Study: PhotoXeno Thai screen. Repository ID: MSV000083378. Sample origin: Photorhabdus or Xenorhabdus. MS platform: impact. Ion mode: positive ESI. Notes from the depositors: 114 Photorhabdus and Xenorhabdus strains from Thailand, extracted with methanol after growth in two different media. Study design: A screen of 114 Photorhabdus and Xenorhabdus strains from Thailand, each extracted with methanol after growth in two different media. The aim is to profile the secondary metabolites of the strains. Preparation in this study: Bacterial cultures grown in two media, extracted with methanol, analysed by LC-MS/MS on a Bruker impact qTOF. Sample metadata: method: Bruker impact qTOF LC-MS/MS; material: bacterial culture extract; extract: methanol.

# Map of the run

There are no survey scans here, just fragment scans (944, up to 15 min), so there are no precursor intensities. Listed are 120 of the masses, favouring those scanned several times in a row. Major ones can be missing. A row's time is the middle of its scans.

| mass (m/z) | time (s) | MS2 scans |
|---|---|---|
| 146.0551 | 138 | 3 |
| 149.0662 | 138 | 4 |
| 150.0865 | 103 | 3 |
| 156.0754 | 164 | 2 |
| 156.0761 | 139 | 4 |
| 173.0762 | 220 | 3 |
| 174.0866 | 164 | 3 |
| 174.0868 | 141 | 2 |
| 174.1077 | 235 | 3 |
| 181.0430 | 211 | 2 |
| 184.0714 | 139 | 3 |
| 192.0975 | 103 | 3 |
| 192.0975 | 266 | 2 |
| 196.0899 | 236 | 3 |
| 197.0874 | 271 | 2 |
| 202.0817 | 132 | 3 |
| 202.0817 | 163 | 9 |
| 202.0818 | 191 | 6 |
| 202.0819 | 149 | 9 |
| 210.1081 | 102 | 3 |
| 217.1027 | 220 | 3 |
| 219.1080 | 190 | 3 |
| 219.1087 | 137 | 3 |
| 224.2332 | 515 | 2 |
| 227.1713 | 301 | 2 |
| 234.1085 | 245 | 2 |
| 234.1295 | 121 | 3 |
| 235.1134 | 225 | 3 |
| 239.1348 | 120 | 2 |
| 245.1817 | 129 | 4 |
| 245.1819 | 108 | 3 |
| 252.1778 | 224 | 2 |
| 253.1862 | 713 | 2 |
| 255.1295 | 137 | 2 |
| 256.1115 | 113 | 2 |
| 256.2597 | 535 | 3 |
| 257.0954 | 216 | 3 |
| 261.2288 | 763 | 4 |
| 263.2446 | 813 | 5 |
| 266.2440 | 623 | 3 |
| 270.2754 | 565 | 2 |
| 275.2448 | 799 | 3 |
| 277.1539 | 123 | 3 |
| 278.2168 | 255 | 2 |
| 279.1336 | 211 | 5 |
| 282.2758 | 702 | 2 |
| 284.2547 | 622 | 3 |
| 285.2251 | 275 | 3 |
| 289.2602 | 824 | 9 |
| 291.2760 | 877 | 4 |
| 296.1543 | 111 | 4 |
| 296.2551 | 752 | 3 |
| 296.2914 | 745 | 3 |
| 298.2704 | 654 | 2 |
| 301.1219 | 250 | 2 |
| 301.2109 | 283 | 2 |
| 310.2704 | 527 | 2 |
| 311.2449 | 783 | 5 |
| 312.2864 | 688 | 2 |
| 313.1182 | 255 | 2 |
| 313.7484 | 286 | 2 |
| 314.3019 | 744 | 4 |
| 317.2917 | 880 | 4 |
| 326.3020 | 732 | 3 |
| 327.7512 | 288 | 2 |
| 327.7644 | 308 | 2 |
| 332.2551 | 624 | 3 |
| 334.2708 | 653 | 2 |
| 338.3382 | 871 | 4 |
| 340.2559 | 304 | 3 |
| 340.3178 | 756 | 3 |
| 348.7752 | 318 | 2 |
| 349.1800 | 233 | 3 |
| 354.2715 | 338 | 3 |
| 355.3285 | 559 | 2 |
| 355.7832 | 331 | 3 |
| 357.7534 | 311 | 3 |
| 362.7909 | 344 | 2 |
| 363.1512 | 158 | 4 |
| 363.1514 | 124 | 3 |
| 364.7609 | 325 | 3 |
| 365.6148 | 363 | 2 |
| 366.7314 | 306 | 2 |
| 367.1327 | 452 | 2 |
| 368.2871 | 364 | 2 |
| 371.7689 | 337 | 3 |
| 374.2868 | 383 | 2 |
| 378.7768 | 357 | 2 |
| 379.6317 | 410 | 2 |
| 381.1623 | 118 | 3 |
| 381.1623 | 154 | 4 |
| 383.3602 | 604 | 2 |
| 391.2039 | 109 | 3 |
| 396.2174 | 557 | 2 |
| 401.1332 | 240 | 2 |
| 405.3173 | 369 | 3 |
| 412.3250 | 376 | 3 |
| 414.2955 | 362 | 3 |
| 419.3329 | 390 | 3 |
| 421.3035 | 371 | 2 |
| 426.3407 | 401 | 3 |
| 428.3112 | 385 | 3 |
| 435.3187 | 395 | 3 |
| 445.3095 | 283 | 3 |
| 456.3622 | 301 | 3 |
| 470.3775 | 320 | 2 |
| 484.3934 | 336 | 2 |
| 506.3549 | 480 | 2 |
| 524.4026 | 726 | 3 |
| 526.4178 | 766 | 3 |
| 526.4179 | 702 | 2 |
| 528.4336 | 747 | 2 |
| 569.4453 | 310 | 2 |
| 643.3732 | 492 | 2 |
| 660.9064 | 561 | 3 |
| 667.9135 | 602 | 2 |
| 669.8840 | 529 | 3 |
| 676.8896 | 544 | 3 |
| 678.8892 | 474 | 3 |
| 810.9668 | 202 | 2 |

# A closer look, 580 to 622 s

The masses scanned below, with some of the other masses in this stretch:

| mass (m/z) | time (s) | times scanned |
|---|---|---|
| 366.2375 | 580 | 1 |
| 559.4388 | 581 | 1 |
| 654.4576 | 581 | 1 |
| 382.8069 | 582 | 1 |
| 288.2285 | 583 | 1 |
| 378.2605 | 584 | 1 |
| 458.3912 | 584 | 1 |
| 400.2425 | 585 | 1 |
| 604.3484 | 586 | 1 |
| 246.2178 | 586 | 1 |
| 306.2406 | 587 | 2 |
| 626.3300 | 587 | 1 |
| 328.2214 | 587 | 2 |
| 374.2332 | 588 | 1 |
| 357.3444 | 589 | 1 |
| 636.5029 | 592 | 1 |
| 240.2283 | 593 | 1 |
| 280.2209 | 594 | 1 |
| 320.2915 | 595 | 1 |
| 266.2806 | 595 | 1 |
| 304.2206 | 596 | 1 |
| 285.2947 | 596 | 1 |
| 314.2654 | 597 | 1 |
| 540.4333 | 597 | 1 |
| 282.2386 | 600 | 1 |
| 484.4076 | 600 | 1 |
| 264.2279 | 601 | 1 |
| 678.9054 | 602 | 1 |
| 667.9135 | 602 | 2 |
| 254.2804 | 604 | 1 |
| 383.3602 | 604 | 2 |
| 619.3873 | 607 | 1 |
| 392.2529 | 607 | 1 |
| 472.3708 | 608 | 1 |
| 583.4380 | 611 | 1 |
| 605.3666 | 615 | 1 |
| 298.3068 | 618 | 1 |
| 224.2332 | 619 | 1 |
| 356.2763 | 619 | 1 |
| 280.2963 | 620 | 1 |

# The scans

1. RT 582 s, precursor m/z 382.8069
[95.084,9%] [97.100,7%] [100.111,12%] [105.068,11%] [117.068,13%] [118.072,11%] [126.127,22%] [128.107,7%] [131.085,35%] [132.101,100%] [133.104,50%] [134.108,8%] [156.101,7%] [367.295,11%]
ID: Low-mass fragments fit 126.127 C8H16N+, 100.111 C6H14N+, 97.100 C7H13+.

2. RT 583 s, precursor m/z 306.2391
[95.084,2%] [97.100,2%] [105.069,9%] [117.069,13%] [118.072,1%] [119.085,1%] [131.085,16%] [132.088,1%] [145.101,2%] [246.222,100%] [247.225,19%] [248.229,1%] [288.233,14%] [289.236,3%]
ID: Ion formula C19H32NO2+; adduct and structure open. Estimated probability 0.98.
Fragment ions:
- 105.069 C8H9+
- 117.069 C9H9+ loss of C10H23NO2
- 131.085 C10H11+ loss of C9H21NO2
- 246.222 C17H28N+ loss of C2H4O2
- 288.233 C19H30NO+ loss of H2O

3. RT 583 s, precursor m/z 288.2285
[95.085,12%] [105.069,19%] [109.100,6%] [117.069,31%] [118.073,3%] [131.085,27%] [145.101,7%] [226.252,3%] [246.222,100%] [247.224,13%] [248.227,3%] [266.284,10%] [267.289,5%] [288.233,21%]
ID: Tentative composition C19H30NO+. Estimated probability 0.57.
Fragment ions:
- 95.085 C7H11+ loss of C12H19NO
- 105.069 C8H9+ loss of C11H21NO
- 109.100 C8H13+ loss of C11H17NO
- 117.069 C9H9+ loss of C10H21NO
- 131.085 C10H11+ loss of C9H19NO
- 145.101 C11H13+ loss of C8H17NO
- 246.222 C17H28N+ loss of C2H2O
- 288.233 C19H30NO+ (precursor)

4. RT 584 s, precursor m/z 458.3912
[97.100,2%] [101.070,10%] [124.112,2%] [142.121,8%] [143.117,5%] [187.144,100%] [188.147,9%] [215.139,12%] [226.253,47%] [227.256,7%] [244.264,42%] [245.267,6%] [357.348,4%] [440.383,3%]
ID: Ranked ion formulas (unconfirmed): C25H52N3O4+, score 0.14. Low-mass fragments fit 101.070 C4H9N2O+.

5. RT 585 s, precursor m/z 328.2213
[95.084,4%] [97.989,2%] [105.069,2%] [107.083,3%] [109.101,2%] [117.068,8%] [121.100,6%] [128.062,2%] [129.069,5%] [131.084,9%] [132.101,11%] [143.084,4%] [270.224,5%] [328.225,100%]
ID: C19H31NNaO2+; most likely C19H31NO2 as [M+Na]+. No structure assigned. Another ion of the same compound would help confirm this. Estimated probability 0.86.
Fragment ions:
- 105.069 C8H9+
- 109.101 C8H13+
- 121.100 C9H13+
- 129.069 C10H9+
- 132.101 C6H14NO2+ loss of C13H17Na
- 143.084 C11H11+
- 328.225 C19H31NNaO2+ (precursor)

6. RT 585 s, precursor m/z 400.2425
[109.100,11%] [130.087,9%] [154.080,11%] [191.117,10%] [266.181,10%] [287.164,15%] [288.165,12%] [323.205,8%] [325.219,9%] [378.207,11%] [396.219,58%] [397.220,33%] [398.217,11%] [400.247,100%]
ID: C22H35NNaO4+; most likely C22H35NO4 as [M+Na]+. No structure assigned. Estimated probability 0.91. Likely class: Carboxylic acids and derivatives. Another ion of the same compound would help confirm this.
Fragment ions:
- 130.087 C6H12NO2+
- 400.247 C22H35NNaO4+ (precursor)

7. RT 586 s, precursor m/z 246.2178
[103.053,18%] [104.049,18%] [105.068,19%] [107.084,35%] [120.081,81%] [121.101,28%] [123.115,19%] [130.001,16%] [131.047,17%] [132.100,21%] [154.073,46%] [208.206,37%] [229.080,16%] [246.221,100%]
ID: Ion formula C17H28N+; adduct and structure open. May be an in-source fragment.

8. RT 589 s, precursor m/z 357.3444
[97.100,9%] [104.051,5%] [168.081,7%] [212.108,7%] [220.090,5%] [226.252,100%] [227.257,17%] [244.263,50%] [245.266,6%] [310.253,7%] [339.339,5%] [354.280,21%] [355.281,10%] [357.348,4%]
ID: Tentative composition C21H45N2O2+. Estimated probability 0.50.
Fragment ions:
- 97.100 C7H13+
- 226.252 C15H32N+ loss of C6H13NO2
- 244.263 C15H34NO+ loss of C6H11NO
- 339.339 C21H43N2O+ loss of H2O
- 357.348 C21H45N2O2+ (precursor)

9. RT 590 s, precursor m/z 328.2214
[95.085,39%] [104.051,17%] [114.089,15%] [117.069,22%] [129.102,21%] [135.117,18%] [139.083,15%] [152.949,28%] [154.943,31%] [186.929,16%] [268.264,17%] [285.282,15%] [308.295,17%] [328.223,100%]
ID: Ion formula C19H31NNaO2+; adduct and structure open. Another ion of the same compound would help confirm this. Some main peaks are unassigned, so the spectrum may be mixed.

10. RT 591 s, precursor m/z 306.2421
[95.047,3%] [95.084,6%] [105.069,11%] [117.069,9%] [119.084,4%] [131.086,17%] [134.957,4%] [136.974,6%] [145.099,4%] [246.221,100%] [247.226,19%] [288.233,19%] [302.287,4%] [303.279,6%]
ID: Elutes with scan 5, and the two masses fit one molecule, C19H31NO2, as [M+Na]+ there and [M+H]+ here. The ion is then C19H32NO2+.
Fragment ions:
- 95.084 C7H11+
- 105.069 C8H9+
- 117.069 C9H9+ loss of C10H23NO2
- 119.084 C9H11+ loss of C10H21NO2
- 131.086 C10H11+ loss of C9H21NO2
- 145.099 C11H13+ loss of C8H19NO2
- 246.221 C17H28N+ loss of C2H4O2
- 288.233 C19H30NO+ loss of H2O

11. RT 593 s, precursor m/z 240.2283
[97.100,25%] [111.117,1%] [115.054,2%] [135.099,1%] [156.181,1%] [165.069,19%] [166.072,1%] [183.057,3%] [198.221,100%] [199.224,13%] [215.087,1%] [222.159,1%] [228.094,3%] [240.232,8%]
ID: Tentative composition C15H30NO+. A better scan would help confirm this. Estimated probability 0.85.
Fragment ions:
- 97.100 C7H13+ loss of C8H17NO
- 198.221 C13H28N+ loss of C2H2O
- 240.232 C15H30NO+ (precursor)

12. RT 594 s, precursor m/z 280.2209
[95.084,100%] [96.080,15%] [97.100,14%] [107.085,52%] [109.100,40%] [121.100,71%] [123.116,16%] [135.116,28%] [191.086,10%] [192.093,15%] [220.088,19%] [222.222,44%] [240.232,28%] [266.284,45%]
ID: Low-mass fragments fit 97.100 C7H13+.

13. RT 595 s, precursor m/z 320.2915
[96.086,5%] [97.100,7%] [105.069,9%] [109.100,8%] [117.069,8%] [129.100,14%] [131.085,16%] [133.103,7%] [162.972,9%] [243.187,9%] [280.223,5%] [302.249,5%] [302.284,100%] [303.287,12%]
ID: Tentative composition C21H38NO+. Estimated probability 0.57.
Fragment ions:
- 97.100 C7H13+
- 105.069 C8H9+
- 109.100 C8H13+
- 117.069 C9H9+
- 131.085 C10H11+
- 302.284 C21H36N+ loss of H2O

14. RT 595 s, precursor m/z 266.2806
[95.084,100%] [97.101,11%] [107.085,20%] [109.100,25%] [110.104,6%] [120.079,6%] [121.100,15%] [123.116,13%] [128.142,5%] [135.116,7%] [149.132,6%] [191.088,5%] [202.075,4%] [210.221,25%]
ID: Tentative composition C18H36N+. Estimated probability 0.59.
Fragment ions:
- 95.084 C7H11+ loss of C11H25N
- 97.101 C7H13+ loss of C11H23N
- 107.085 C8H11+
- 109.100 C8H13+ loss of C10H23N
- 121.100 C9H13+
- 123.116 C9H15+ loss of C9H21N
- 128.142 C8H18N+ loss of C10H18
- 135.116 C10H15+
- 210.221 C14H28N+ loss of C4H8

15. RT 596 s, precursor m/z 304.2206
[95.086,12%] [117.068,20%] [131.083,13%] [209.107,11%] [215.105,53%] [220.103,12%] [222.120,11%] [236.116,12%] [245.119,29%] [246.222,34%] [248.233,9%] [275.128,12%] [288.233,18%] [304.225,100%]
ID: Low-mass fragments fit 95.086 C7H11+.

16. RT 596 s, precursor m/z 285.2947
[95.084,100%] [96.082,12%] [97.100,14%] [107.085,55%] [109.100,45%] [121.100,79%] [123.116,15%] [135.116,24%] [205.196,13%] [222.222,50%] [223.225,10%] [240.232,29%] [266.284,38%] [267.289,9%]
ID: Not annotated.

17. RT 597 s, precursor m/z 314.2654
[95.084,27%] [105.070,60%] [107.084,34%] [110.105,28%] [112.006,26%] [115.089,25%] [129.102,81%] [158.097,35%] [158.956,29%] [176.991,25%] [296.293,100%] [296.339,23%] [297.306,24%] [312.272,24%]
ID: Unassigned.

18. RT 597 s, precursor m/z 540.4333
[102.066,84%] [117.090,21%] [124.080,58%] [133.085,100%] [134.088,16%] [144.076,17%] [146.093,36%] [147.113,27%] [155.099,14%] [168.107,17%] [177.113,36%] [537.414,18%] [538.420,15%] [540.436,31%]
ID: Tentative composition C30H58N3O5+. A better scan would help confirm this. Estimated probability 0.73.
Fragment ions:
- 102.066 C3H8N3O+
- 117.090 C6H13O2+
- 144.076 C5H10N3O2+
- 147.113 C6H15N2O2+
- 540.436 C30H58N3O5+ (precursor)

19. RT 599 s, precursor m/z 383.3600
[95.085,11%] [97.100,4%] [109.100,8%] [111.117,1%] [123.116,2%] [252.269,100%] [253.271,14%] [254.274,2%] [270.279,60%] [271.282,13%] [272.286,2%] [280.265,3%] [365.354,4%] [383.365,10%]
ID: Ranked ion formulas (unconfirmed): C23H47N2O2+, score 0.75. If right, neutral C23H46N2O2, [M+H]+. If C23H47N2O2+: peaks explained: 365.354 C23H45N2O+, 270.279 C17H36NO+, 252.269 C17H34N+, 109.100 C8H13+, 97.100 C7H13+, 95.085 C7H11+.

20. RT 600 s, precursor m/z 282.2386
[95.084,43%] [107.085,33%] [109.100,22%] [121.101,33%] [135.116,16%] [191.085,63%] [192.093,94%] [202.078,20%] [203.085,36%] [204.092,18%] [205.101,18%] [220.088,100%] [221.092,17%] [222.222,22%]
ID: Not annotated.

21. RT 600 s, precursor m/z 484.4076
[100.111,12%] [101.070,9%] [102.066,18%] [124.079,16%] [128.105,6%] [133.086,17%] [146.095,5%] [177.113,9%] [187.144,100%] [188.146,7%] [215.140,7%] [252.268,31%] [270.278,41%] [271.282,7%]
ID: Ranked ion formulas (unconfirmed): C27H54N3O4+, score 0.12. Low-mass fragments fit 101.070 C4H9N2O+, 100.111 C6H14N+.

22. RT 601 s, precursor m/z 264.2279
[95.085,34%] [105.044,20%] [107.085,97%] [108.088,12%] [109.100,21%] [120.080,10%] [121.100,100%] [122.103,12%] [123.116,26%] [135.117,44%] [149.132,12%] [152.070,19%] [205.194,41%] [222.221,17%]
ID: Tentative composition C17H30NO+. Estimated probability 0.57.
Fragment ions:
- 95.085 C7H11+ loss of C10H19NO
- 107.085 C8H11+ loss of C9H19NO
- 109.100 C8H13+ loss of C9H17NO
- 120.080 C8H10N+ loss of C9H20O
- 121.100 C9H13+ loss of C8H17NO
- 123.116 C9H15+ loss of C8H15NO
- 135.117 C10H15+ loss of C7H15NO
- 149.132 C11H17+ loss of C6H13NO
- 205.194 C15H25+ loss of C2H5NO
- 222.221 C15H28N+ loss of C2H2O

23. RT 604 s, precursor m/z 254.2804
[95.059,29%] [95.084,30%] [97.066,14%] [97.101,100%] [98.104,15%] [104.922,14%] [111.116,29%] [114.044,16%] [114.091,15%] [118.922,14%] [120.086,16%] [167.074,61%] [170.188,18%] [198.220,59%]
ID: Neutral losses: C4H8 to 198.220. Low-mass fragments fit 170.188 C11H24N+, 111.116 C8H15+.

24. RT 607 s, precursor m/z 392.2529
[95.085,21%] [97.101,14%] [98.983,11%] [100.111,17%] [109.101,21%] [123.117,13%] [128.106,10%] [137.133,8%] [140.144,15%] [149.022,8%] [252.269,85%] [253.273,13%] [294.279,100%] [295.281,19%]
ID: Tentative composition C19H39NO5P+. Estimated probability 0.57.
Fragment ions:
- 95.085 C7H11+
- 97.101 C7H13+
- 98.983 H4O4P+
- 100.111 C6H14N+
- 109.101 C8H13+
- 123.117 C9H15+
- 128.106 C7H14NO+
- 137.133 C10H17+
- 140.144 C9H18N+
- 252.269 C17H34N+ loss of C2H5O5P
- 294.279 C19H36NO+ loss of H3PO4

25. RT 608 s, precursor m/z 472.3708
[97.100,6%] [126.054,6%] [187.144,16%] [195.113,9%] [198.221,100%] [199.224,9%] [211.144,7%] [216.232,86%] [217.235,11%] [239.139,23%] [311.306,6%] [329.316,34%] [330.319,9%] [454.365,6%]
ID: Ranked ion formulas (unconfirmed): C25H50N3O5+, score 0.18. Low-mass fragments fit 97.100 C7H13+.

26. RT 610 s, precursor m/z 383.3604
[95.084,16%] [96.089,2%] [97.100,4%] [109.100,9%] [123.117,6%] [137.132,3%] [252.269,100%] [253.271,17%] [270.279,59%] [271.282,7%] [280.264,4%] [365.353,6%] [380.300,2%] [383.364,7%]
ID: Best formula C23H46N2O2 as [M+H]+; not identified further.
Fragment ions:
- 95.084 C7H11+
- 109.100 C8H13+
- 123.117 C9H15+
- 252.269 C17H34N+ loss of C6H13NO2
- 270.279 C17H36NO+ loss of C6H11NO
- 280.264 C18H34NO+ loss of C5H13NO
- 365.353 C23H45N2O+ loss of H2O
- 383.364 C23H47N2O2+ (precursor)

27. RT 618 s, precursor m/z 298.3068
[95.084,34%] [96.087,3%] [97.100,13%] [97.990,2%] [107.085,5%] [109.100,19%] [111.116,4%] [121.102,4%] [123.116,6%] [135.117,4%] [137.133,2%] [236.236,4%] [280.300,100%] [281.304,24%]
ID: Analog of 1-desoxymethylsphinganine (m17:0) (CCCCCCCCCCCCCCCC(O)CN); mass difference +26.0157, +C2H2. Formula C19H39NO, [M+H]+. Likely change: C2H2 more (two carbons and a double bond). Treat the relationship as a lead only.
Fragment ions:
- 95.084 C7H11+
- 97.100 C7H13+
- 109.100 C8H13+
- 111.116 C8H15+ loss of C11H25NO
- 123.116 C9H15+
- 137.133 C10H17+
- 280.300 C19H38N+ loss of H2O

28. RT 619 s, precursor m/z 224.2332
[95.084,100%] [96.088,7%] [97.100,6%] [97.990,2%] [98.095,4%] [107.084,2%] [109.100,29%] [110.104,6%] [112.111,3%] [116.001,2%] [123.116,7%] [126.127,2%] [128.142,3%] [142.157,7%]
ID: Tentative composition C15H30N+. Estimated probability 0.75.
Fragment ions:
- 95.084 C7H11+ loss of C8H19N
- 97.100 C7H13+ loss of C8H17N
- 109.100 C8H13+ loss of C7H17N
- 123.116 C9H15+ loss of C6H15N
- 142.157 C9H20N+ loss of C6H10

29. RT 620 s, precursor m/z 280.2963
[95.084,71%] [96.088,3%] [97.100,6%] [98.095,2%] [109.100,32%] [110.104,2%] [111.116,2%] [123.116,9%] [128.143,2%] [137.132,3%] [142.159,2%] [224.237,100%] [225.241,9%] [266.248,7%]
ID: Comes out with scan 27, and the two masses fit one molecule, C19H39NO, as [M+H]+ there and [M+H-H2O]+ here. The ion is then C19H38N+.
Fragment ions:
- 95.084 C7H11+ loss of C12H27N
- 97.100 C7H13+ loss of C12H25N
- 109.100 C8H13+ loss of C11H25N
- 123.116 C9H15+ loss of C10H23N
- 224.237 C15H30N+ loss of C4H8

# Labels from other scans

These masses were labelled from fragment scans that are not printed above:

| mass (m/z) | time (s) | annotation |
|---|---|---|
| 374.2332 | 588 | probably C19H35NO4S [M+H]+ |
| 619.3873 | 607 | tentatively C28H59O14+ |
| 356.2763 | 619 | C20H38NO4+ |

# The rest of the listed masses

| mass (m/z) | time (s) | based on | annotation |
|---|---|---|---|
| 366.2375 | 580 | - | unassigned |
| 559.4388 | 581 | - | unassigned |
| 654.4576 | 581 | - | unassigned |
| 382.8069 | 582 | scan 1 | unassigned |
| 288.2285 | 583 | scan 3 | tentatively C19H30NO+ |
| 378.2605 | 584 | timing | probably [M+H]+ of the molecule that gives 400.2425 (C22H35NO4) |
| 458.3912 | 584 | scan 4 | unassigned |
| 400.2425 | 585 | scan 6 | probably C22H35NO4 [M+Na]+ |
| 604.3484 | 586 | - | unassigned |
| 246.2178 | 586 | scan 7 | probably C17H28N+ |
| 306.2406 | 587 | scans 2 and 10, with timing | probably [M+H]+ of the molecule that gives 328.2214 (C19H31NO2) |
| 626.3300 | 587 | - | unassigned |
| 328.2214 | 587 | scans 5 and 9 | probably C19H31NO2 [M+Na]+ |
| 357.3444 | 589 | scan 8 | tentatively C21H45N2O2+ |
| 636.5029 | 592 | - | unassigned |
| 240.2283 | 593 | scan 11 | tentatively C15H30NO+ |
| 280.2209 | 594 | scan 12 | unassigned |
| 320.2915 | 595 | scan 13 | tentatively C21H38NO+ |
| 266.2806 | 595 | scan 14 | tentatively C18H36N+ |
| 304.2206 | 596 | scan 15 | unassigned |
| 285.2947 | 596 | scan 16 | unassigned |
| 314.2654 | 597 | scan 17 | unassigned |
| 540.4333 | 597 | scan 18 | tentatively C30H58N3O5+ |
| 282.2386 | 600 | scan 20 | unassigned |
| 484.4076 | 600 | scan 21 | unassigned |
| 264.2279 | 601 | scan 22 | tentatively C17H30NO+ |
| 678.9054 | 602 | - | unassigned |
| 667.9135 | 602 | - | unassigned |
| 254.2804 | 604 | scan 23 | unassigned |
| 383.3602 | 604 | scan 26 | probably C23H46N2O2 [M+H]+ |
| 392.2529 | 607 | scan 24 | tentatively C19H39NO5P+ |
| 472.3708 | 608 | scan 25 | unassigned |
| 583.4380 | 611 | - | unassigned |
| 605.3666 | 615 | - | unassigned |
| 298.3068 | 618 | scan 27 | probably C19H39NO [M+H]+ |
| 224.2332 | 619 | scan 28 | tentatively C15H30N+ |
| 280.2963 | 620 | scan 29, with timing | probably [M+H-H2O]+ of the molecule that gives 298.3068 (C19H39NO) |

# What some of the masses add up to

- At 585 s, 2 masses probably come from one molecule, C22H35NO4: 400.2425 [M+Na]+ and 378.2605 [M+H]+.
- At 587 s, 2 masses probably come from one molecule, C19H31NO2: 328.2214 [M+Na]+ and 306.2406 [M+H]+.
- At 618 s, 2 masses probably come from one molecule, C19H39NO: 298.3068 [M+H]+ and 280.2963 [M+H-H2O]+.